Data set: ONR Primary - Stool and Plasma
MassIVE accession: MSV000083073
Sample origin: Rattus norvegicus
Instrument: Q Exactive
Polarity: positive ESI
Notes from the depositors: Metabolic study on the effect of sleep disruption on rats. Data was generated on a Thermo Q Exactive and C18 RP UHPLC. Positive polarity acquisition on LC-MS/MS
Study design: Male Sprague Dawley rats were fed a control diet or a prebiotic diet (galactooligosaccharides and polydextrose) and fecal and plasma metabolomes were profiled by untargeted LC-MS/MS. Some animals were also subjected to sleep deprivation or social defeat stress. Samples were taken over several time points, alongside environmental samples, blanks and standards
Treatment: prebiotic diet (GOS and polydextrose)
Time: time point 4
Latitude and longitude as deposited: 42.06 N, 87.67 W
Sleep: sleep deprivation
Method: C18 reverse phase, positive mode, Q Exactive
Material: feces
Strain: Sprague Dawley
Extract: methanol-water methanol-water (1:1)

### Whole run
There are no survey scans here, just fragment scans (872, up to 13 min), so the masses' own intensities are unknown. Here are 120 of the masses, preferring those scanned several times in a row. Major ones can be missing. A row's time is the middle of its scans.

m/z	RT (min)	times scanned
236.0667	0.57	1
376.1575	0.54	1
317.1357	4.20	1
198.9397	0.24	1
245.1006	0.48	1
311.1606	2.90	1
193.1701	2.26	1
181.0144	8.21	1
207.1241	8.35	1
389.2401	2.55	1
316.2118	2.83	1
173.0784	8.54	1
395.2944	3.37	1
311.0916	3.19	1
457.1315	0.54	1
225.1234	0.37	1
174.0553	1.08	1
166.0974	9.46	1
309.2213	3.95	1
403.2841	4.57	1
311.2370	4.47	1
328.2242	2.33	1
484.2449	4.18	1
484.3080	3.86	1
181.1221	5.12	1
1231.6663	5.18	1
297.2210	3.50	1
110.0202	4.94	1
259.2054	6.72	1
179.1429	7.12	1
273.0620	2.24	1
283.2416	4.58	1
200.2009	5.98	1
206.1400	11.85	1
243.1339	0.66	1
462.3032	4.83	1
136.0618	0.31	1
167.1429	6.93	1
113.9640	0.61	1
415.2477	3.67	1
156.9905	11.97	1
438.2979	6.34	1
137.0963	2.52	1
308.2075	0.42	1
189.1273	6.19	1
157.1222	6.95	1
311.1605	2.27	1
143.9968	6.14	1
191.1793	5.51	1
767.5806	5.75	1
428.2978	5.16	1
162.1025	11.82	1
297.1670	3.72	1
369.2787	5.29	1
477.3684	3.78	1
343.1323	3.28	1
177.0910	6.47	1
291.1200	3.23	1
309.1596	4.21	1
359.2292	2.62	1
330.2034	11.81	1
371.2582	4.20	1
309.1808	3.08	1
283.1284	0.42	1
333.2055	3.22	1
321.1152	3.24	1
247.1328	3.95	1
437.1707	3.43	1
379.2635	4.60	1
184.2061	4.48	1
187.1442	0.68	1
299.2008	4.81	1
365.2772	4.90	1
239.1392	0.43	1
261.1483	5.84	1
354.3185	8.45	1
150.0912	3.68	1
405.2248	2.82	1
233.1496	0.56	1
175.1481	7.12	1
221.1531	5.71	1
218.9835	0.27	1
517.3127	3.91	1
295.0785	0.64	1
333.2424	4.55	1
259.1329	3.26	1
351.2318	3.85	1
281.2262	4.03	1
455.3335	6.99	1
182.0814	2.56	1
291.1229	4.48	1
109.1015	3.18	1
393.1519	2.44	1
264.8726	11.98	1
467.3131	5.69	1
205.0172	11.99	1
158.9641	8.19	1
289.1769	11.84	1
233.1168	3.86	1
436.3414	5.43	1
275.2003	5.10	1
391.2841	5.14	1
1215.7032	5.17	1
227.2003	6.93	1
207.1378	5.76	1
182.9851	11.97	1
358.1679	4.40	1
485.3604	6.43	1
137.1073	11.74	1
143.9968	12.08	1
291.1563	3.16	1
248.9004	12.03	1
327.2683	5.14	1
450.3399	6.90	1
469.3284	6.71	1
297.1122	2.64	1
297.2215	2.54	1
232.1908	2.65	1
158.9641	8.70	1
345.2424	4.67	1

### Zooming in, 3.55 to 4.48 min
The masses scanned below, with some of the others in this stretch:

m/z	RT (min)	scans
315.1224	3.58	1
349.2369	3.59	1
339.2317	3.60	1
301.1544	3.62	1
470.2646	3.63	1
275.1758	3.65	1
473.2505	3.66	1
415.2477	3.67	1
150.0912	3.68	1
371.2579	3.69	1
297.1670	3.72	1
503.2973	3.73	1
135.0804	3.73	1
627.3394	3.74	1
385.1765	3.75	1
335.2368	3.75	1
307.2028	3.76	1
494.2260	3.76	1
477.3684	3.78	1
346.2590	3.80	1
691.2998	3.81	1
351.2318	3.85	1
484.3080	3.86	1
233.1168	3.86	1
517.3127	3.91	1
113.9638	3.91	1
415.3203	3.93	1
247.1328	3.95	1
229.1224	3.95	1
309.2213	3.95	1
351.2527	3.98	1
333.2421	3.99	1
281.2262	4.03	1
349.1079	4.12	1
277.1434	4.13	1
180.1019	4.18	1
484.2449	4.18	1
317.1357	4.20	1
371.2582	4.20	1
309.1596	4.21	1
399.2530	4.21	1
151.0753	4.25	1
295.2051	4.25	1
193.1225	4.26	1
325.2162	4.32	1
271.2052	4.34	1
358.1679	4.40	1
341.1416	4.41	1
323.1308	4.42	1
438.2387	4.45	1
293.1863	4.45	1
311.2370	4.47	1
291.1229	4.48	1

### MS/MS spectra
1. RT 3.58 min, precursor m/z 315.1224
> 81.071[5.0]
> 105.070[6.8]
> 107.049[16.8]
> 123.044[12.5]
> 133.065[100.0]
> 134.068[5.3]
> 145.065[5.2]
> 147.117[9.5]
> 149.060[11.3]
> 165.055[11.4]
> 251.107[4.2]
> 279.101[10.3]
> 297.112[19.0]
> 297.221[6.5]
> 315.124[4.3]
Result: C18H19O5+; most likely C18H18O5 as [M+H]+. No structure assigned. Class: Furanoid lignans.
Structure candidates for C18H18O5 [M+H]+, most likely first:
  5-Hydroxyenterolactone, O=C1OCC(Cc2cccc(O)c2)C1Cc1cc(O)cc(O)c1 26%
  4'-Hydroxyenterolactone, O=C1OCC(Cc2ccc(O)c(O)c2)C1Cc1cccc(O)c1 10%
  4-Hydroxyenterolactone, O=C1OCC(Cc2cccc(O)c2)C1Cc1ccc(O)c(O)c1 8%
  6'-Hydroxyenterolactone, O=C1OCC(Cc2cc(O)ccc2O)C1Cc1cccc(O)c1 4%
  6-Hydroxyenterolactone, O=C1OCC(Cc2cccc(O)c2)C1Cc1cc(O)ccc1O 4%
  none of these 48%
Annotated peaks:
  315.124 = C18H19O5+ precursor
  297.112 = C18H17O4+ loss of H2O
  279.101 = C18H15O3+ loss of 2 H2O
  251.107 = C17H15O2+ loss of CH2O2 + H2O
  165.055 = C9H9O3+ loss of C9H10O2
  149.060 = C9H9O2+ loss of C9H10O3
  147.117 = C11H15+ loss of C7H4O5
  145.065 = C10H9O+ loss of C8H10O4
  133.065 = C9H9O+ loss of C9H10O4
  123.044 = C7H7O2+ loss of C11H12O3
  107.049 = C7H7O+
  105.070 = C8H9+
  81.071 = C6H9+

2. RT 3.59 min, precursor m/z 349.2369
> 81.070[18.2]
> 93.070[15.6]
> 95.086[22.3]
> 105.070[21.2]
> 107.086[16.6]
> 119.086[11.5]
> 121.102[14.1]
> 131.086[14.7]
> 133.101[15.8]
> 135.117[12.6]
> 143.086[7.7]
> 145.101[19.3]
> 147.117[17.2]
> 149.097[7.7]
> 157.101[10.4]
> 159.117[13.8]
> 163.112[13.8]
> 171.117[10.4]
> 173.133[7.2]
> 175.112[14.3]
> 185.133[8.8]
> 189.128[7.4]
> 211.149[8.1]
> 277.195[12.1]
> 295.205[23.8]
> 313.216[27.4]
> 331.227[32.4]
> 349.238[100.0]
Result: [M+H]+ of C21H32O4; best candidate, uncertain: Alfadolone, CC12CC(=O)C3C(CCC4CC(O)CCC43C)C1CCC2C(=O)CO.
Structure candidates for C21H32O4 [M+H]+, most likely first:
  Alfadolone, CC12CC(=O)C3C(CCC4CC(O)CCC43C)C1CCC2C(=O)CO 53%
  CC(=O)C1(O)CCC2C3CCC4CC(O)CCC4(C)C3C(=O)CC21C 8%
  none of these 39%
Annotated peaks:
  349.238 = C21H33O4+ precursor
  331.227 = C21H31O3+ loss of H2O
  313.216 = C21H29O2+ loss of 2 H2O
  295.205 = C21H27O+ loss of 3 H2O
  277.195 = C21H25+
  189.128 = C13H17O+ loss of C8H16O3
  185.133 = C14H17+ loss of C7H16O4
  175.112 = C12H15O+ loss of C9H18O3
  173.133 = C13H17+ loss of C8H16O4
  171.117 = C13H15+ loss of C8H18O4
  163.112 = C11H15O+ loss of C10H18O3
  159.117 = C12H15+ loss of C9H18O4
  157.101 = C12H13+ loss of C9H20O4
  149.097 = C10H13O+
  147.117 = C11H15+
  145.101 = C11H13+
  143.086 = C11H11+
  135.117 = C10H15+
  133.101 = C10H13+
  131.086 = C10H11+
  121.102 = C9H13+
  119.086 = C9H11+
  107.086 = C8H11+
  105.070 = C8H9+
  95.086 = C7H11+
  93.070 = C7H9+
  81.070 = C6H9+

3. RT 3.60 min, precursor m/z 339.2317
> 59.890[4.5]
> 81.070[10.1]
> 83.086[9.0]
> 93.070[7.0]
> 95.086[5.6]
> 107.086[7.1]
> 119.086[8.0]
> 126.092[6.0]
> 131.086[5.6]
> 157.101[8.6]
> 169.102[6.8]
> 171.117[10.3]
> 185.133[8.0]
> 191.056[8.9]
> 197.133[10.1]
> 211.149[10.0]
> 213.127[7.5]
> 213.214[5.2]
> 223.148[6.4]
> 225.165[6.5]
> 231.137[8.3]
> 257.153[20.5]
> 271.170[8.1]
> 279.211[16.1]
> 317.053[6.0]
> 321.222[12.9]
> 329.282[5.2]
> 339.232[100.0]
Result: The ion is C23H31O2+. A better scan would help confirm this.
Annotated peaks:
  339.232 = C23H31O2+ precursor
  321.222 = C23H29O+ loss of H2O
  279.211 = C21H27+ loss of C2H4O2
  271.170 = C18H23O2+ loss of C5H8
  257.153 = C17H21O2+ loss of C6H10
  225.165 = C17H21+ loss of C6H10O2
  223.148 = C17H19+ loss of C6H12O2
  211.149 = C16H19+ loss of C7H12O2
  197.133 = C15H17+ loss of C8H14O2
  185.133 = C14H17+ loss of C9H14O2
  171.117 = C13H15+ loss of C10H16O2
  169.102 = C13H13+ loss of C10H18O2
  157.101 = C12H13+ loss of C11H18O2
  131.086 = C10H11+
  119.086 = C9H11+
  107.086 = C8H11+
  95.086 = C7H11+
  93.070 = C7H9+
  83.086 = C6H11+
  81.070 = C6H9+

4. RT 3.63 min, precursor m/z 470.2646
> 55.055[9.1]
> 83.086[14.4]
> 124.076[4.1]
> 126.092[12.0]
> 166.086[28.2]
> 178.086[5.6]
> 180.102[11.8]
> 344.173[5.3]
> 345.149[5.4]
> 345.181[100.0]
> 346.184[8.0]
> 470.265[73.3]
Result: Ion formula probably C26H36N3O5+. Possibly formed in the source.
Annotated peaks:
  470.265 = C26H36N3O5+ precursor
  345.181 = C19H25N2O4+ loss of C7H11NO
  345.149 = C23H21O3+
  180.102 = C10H14NO2+
  178.086 = C10H12NO2+
  166.086 = C9H12NO2+
  126.092 = C7H12NO+
  124.076 = C7H10NO+
  83.086 = C6H11+
  55.055 = C4H7+

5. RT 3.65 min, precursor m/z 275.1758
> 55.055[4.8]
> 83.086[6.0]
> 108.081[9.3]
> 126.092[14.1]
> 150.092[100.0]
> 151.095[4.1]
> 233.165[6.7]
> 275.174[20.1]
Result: C16H23N2O2+; most likely C16H22N2O2 as [M+H]+. No structure assigned.
Annotated peaks:
  275.174 = C16H23N2O2+ precursor
  233.165 = C14H21N2O+ loss of C2H2O
  150.092 = C9H12NO+ loss of C7H11NO
  126.092 = C7H12NO+ loss of C9H11NO
  108.081 = C7H10N+ loss of C9H13NO2
  83.086 = C6H11+ loss of C10H12N2O2
  55.055 = C4H7+

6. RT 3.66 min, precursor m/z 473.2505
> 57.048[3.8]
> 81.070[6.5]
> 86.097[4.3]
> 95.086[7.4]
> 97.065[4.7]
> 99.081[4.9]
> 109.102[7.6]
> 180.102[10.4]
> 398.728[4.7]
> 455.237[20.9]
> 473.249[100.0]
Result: Fragments with one fitting formula: 109.102 C8H13+, 99.081 C6H11O+, 97.065 C6H9O+, 95.086 C7H11+, 86.097 C5H12N+, 81.070 C6H9+. Possible markers: 86.097 (leucine or isoleucine immonium). No formula scored well. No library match.

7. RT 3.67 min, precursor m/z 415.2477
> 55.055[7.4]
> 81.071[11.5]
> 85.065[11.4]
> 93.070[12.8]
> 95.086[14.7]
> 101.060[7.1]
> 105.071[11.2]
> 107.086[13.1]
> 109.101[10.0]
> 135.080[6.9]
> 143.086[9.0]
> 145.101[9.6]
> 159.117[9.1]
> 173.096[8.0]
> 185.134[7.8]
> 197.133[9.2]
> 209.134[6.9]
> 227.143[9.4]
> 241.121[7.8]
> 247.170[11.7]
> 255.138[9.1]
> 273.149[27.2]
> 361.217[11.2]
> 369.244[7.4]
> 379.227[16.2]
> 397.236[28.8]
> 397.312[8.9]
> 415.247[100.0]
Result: The ion is C25H35O5+.
Annotated peaks:
  415.247 = C25H35O5+ precursor
  379.227 = C25H31O3+ loss of 2 H2O
  369.244 = C24H33O3+ loss of CH2O2
  361.217 = C25H29O2+ loss of 3 H2O
  273.149 = C17H21O3+ loss of C8H14O2
  255.138 = C17H19O2+ loss of C8H16O3
  247.170 = C16H23O2+ loss of C9H12O3
  227.143 = C16H19O+ loss of C9H16O4
  209.134 = C16H17+
  197.133 = C15H17+
  173.096 = C12H13O+
  159.117 = C12H15+
  145.101 = C11H13+
  143.086 = C11H11+
  135.080 = C9H11O+
  109.101 = C8H13+
  107.086 = C8H11+
  105.071 = C8H9+
  101.060 = C5H9O2+
  95.086 = C7H11+
  93.070 = C7H9+
  85.065 = C5H9O+
  81.071 = C6H9+
  55.055 = C4H7+

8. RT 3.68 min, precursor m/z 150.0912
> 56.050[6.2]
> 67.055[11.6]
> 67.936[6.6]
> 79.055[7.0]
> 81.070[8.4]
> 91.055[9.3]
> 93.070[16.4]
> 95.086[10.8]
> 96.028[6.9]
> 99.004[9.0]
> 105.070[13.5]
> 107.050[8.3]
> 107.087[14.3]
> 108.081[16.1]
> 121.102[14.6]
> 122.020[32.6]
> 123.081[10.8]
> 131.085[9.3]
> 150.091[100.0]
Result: The ion is C9H12NO+.
Annotated peaks:
  150.091 = C9H12NO+ precursor
  123.081 = C8H11O+ loss of HCN
  108.081 = C7H10N+ loss of C2H2O
  107.087 = C8H11+ loss of HNCO
  107.050 = C7H7O+ loss of C2H5N
  105.070 = C8H9+ loss of CH3NO
  95.086 = C7H11+ loss of C2HNO
  93.070 = C7H9+ loss of C2H3NO
  91.055 = C7H7+ loss of C2H5NO
  81.070 = C6H9+ loss of C3H3NO
  79.055 = C6H7+ loss of C3H5NO
  67.055 = C5H7+ loss of C4H5NO
  56.050 = C3H6N+ loss of C6H6O

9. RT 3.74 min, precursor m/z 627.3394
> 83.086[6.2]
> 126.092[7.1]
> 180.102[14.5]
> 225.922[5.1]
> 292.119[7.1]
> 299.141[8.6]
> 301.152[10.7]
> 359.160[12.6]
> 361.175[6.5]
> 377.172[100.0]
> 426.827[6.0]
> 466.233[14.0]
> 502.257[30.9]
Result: Ion formula probably C33H47N4O8+.
Annotated peaks:
  502.257 = C26H36N3O7+ loss of C7H11NO
  466.233 = C23H34N2O8+•
  377.172 = C19H25N2O6+
  359.160 = C19H23N2O5+
  292.119 = C15H18NO5+
  180.102 = C10H14NO2+
  126.092 = C7H12NO+
  83.086 = C6H11+

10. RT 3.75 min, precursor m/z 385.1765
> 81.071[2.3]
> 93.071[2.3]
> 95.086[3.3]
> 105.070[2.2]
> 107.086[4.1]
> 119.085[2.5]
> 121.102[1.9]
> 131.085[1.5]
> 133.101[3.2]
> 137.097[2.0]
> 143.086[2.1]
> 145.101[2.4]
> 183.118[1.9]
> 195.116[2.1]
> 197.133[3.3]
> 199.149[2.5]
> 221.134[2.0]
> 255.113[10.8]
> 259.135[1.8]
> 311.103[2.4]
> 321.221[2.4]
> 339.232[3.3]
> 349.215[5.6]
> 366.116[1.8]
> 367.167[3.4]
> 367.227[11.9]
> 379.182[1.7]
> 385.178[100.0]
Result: Mass differences fit H2O to 367.167. Fragments with one fitting formula: 145.101 C11H13+, 143.086 C11H11+, 137.097 C9H13O+, 133.101 C10H13+, 131.085 C10H11+, 121.102 C9H13+, 119.085 C9H11+, 107.086 C8H11+, 105.070 C8H9+, 95.086 C7H11+, 93.071 C7H9+. No formula scored well. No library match.

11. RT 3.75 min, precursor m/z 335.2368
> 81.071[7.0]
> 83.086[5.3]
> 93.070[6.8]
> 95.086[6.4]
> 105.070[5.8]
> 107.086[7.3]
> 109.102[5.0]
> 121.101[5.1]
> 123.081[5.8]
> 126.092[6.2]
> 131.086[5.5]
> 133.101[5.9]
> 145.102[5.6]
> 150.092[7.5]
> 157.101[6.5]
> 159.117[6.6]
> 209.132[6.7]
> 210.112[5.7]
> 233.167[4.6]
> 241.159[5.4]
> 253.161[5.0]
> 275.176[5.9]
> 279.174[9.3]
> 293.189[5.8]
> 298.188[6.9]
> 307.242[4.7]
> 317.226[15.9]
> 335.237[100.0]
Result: Ion formula probably C24H31O+.
Annotated peaks:
  335.237 = C24H31O+ precursor
  317.226 = C24H29+ loss of H2O
  307.242 = C23H31+ loss of CO
  279.174 = C20H23O+ loss of C4H8
  241.159 = C17H21O+ loss of C7H10
  159.117 = C12H15+ loss of C12H16O
  157.101 = C12H13+ loss of C12H18O
  145.102 = C11H13+ loss of C13H18O
  133.101 = C10H13+
  131.086 = C10H11+
  123.081 = C8H11O+
  121.101 = C9H13+
  109.102 = C8H13+
  107.086 = C8H11+
  105.070 = C8H9+
  95.086 = C7H11+
  93.070 = C7H9+
  83.086 = C6H11+
  81.071 = C6H9+

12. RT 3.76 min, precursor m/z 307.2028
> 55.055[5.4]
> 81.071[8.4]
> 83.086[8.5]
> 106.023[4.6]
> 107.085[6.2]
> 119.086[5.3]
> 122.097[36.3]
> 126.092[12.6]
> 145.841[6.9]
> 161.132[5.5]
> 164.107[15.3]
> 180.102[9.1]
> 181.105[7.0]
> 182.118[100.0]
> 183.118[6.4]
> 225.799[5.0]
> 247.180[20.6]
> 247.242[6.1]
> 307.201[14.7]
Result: Ion formula probably C17H27N2O3+.
Annotated peaks:
  307.201 = C17H27N2O3+ precursor
  247.180 = C15H23N2O+ loss of C2H4O2
  183.118 = C14H15+
  182.118 = C10H16NO2+ loss of C7H11NO
  180.102 = C10H14NO2+ loss of C7H13NO
  164.107 = C10H14NO+ loss of C7H13NO2
  161.132 = C12H17+ loss of C5H10N2O3
  126.092 = C7H12NO+ loss of C10H15NO2
  122.097 = C8H12N+ loss of C9H15NO3
  119.086 = C9H11+ loss of C8H16N2O3
  107.085 = C8H11+
  83.086 = C6H11+
  81.071 = C6H9+
  55.055 = C4H7+

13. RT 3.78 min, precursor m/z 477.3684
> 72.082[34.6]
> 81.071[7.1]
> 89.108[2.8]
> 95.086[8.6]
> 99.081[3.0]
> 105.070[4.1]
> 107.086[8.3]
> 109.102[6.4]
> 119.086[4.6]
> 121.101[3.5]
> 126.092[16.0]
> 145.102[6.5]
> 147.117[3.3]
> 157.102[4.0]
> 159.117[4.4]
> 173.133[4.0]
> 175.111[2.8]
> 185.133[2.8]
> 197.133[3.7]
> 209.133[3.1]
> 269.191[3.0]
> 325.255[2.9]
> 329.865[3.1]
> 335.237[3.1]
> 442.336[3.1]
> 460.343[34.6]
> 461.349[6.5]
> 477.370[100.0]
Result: C28H49N2O4+; most likely C28H48N2O4 as [M+H]+. No structure assigned. Class: Steroids and steroid derivatives.
Structure candidates for C28H48N2O4 [M+H]+, most likely first:
  CC(C=CC(=O)NCCCCN)C1CCC2C3C(O)C(O)C4CC(O)CCC4(C)C3CCC12C (in silico) 8%
  CC(=CCC(=O)NCCCCN)C1CCC2C3C(O)CC4CC(O)CCC4(C)C3CC(O)C12C (in silico) 4%
  none of these 88%
Annotated peaks:
  477.370 = C28H49N2O4+ precursor
  460.343 = C28H46NO4+ loss of NH3
  209.133 = C16H17+
  197.133 = C15H17+
  185.133 = C14H17+
  175.111 = C12H15O+
  173.133 = C13H17+
  159.117 = C12H15+
  157.102 = C12H13+
  147.117 = C11H15+
  145.102 = C11H13+
  126.092 = C7H12NO+
  121.101 = C9H13+
  119.086 = C9H11+
  109.102 = C8H13+
  107.086 = C8H11+
  105.070 = C8H9+
  99.081 = C6H11O+
  95.086 = C7H11+
  89.108 = C4H13N2+
  81.071 = C6H9+
  72.082 = C4H10N+

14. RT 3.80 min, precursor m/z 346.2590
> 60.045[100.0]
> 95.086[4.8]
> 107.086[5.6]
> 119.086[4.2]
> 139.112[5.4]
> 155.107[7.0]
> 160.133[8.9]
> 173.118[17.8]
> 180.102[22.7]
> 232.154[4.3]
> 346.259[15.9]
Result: Fragments with one fitting formula: 173.118 C9H17O3+, 160.133 C8H18NO2+, 155.107 C9H15O2+, 139.112 C9H15O+, 107.086 C8H11+. No formula scored well. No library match.

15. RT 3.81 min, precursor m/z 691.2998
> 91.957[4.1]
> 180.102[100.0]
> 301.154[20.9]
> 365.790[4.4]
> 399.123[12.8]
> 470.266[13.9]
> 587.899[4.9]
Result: Ranked ion formulas (unconfirmed): C37H47N4O5S2+ 0.11. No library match.

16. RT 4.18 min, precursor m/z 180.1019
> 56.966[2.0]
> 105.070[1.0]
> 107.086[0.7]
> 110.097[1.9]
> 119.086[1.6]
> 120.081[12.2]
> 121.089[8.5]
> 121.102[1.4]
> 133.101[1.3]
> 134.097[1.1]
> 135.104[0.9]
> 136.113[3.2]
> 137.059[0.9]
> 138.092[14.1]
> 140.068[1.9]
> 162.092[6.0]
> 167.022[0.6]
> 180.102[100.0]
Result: The ion is C10H14NO2+.
Annotated peaks:
  180.102 = C10H14NO2+ precursor
  162.092 = C10H12NO+ loss of H2O
  138.092 = C8H12NO+ loss of C2H2O
  137.059 = C8H9O2+ loss of C2H5N
  136.113 = C9H14N+ loss of CO2
  134.097 = C9H12N+ loss of CH2O2
  121.102 = C9H13+ loss of CHNO2
  121.089 = C8H11N+•
  120.081 = C8H10N+ loss of C2H4O2
  119.086 = C9H11+ loss of CH3NO2
  110.097 = C7H12N+ loss of C3H2O2
  107.086 = C8H11+ loss of C2H3NO2
  105.070 = C8H9+ loss of C2H5NO2

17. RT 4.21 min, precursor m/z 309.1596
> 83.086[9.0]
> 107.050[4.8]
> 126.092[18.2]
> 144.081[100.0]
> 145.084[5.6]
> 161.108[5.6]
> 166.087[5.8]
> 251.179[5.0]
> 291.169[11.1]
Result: Ion formula probably C19H21N2O2+.
Annotated peaks:
  166.087 = C9H12NO2+ loss of C10H9N
  161.108 = C10H13N2+ loss of C9H8O2
  144.081 = C10H10N+ loss of C9H11NO2
  126.092 = C7H12NO+ loss of C12H9NO
  107.050 = C7H7O+
  83.086 = C6H11+

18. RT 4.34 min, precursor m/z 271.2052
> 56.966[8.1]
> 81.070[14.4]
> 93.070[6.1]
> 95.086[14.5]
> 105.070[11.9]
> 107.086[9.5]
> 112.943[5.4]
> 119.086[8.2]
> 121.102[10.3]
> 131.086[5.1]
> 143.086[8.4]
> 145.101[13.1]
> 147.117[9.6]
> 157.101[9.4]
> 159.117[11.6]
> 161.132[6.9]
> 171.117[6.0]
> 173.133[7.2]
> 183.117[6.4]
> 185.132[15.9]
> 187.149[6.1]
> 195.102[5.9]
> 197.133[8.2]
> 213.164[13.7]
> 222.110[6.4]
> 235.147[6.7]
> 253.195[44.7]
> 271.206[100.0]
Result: The ion is C19H27O+. Class: Steroids and steroid derivatives.
Annotated peaks:
  271.206 = C19H27O+ precursor
  253.195 = C19H25+ loss of H2O
  213.164 = C16H21+ loss of C3H6O
  197.133 = C15H17+ loss of C4H10O
  187.149 = C14H19+ loss of C5H8O
  185.132 = C14H17+ loss of C5H10O
  183.117 = C14H15+ loss of C5H12O
  173.133 = C13H17+ loss of C6H10O
  171.117 = C13H15+ loss of C6H12O
  161.132 = C12H17+ loss of C7H10O
  159.117 = C12H15+ loss of C7H12O
  157.101 = C12H13+ loss of C7H14O
  147.117 = C11H15+ loss of C8H12O
  145.101 = C11H13+ loss of C8H14O
  143.086 = C11H11+ loss of C8H16O
  131.086 = C10H11+ loss of C9H16O
  121.102 = C9H13+ loss of C10H14O
  119.086 = C9H11+ loss of C10H16O
  107.086 = C8H11+ loss of C11H16O
  105.070 = C8H9+ loss of C11H18O
  95.086 = C7H11+ loss of C12H16O
  93.070 = C7H9+ loss of C12H18O
  81.070 = C6H9+ loss of C13H18O

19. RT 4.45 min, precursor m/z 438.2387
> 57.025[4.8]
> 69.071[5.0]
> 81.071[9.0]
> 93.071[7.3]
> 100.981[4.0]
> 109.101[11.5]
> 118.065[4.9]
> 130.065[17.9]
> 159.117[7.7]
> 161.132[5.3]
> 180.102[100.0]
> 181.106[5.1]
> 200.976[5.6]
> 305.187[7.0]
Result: Ion formula probably C25H32N3O4+.
Annotated peaks:
  305.187 = C17H25N2O3+ loss of C8H7NO
  180.102 = C10H14NO2+
  161.132 = C12H17+
  159.117 = C12H15+
  130.065 = C9H8N+
  118.065 = C8H8N+
  109.101 = C8H13+
  93.071 = C7H9+
  81.071 = C6H9+
  69.071 = C5H9+

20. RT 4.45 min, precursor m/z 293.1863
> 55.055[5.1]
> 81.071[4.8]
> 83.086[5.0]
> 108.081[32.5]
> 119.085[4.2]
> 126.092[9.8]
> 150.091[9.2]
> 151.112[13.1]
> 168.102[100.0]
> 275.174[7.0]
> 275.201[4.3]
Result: The ion is C16H25N2O3+.
Annotated peaks:
  168.102 = C9H14NO2+ loss of C7H11NO
  151.112 = C10H15O+ loss of C6H10N2O2
  150.091 = C9H12NO+ loss of C7H13NO2
  126.092 = C7H12NO+ loss of C9H13NO2
  119.085 = C9H11+ loss of C7H14N2O3
  108.081 = C7H10N+ loss of C9H15NO3
  83.086 = C6H11+
  81.071 = C6H9+
  55.055 = C4H7+

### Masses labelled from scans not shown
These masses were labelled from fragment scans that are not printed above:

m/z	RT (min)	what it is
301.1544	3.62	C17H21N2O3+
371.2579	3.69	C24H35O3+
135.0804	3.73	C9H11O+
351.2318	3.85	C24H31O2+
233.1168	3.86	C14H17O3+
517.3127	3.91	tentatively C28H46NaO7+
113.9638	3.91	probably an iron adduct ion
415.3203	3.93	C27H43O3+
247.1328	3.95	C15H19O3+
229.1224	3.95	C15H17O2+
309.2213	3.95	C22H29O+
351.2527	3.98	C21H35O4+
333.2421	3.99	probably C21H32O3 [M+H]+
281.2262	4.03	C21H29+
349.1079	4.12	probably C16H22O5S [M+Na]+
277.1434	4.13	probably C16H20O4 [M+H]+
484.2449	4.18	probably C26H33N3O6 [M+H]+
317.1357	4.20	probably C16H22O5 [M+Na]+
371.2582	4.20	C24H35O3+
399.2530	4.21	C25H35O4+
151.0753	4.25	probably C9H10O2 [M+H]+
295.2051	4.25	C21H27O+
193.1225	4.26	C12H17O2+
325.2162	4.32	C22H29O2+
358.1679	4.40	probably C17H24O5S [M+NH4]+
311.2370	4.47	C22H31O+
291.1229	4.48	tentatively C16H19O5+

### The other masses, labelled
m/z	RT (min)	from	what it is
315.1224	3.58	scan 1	probably C18H18O5 [M+H]+
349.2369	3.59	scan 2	tentatively Alfadolone, C21H32O4 [M+H]+
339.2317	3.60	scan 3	probably C23H31O2+
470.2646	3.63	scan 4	tentatively C26H36N3O5+
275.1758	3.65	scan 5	probably C16H22N2O2 [M+H]+
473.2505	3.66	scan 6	unknown
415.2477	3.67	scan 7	C25H35O5+
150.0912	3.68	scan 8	C9H12NO+
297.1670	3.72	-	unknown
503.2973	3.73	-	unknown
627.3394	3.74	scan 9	tentatively C33H47N4O8+
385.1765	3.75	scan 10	unknown
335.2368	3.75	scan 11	tentatively C24H31O+
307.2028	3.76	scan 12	tentatively C17H27N2O3+
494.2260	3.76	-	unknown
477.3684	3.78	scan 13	probably C28H48N2O4 [M+H]+
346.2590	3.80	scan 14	unknown
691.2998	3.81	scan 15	unknown
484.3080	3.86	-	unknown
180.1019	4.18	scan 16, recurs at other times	C10H14NO2+ (perhaps background, or a peak's tail)
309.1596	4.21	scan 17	tentatively C19H21N2O2+
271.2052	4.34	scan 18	C19H27O+
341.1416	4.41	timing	probably [M+H]+ of the molecule that gives 358.1679 (C17H24O5S)
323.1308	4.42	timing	probably [M+H-H2O]+ of the molecule that gives 358.1679 (C17H24O5S)
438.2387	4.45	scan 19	tentatively C25H32N3O4+
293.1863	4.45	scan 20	C16H25N2O3+

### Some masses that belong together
- At 4.40 min, 3 masses probably come from one molecule, C17H24O5S: 358.1679 [M+NH4]+, 341.1416 [M+H]+ and 323.1308 [M+H-H2O]+.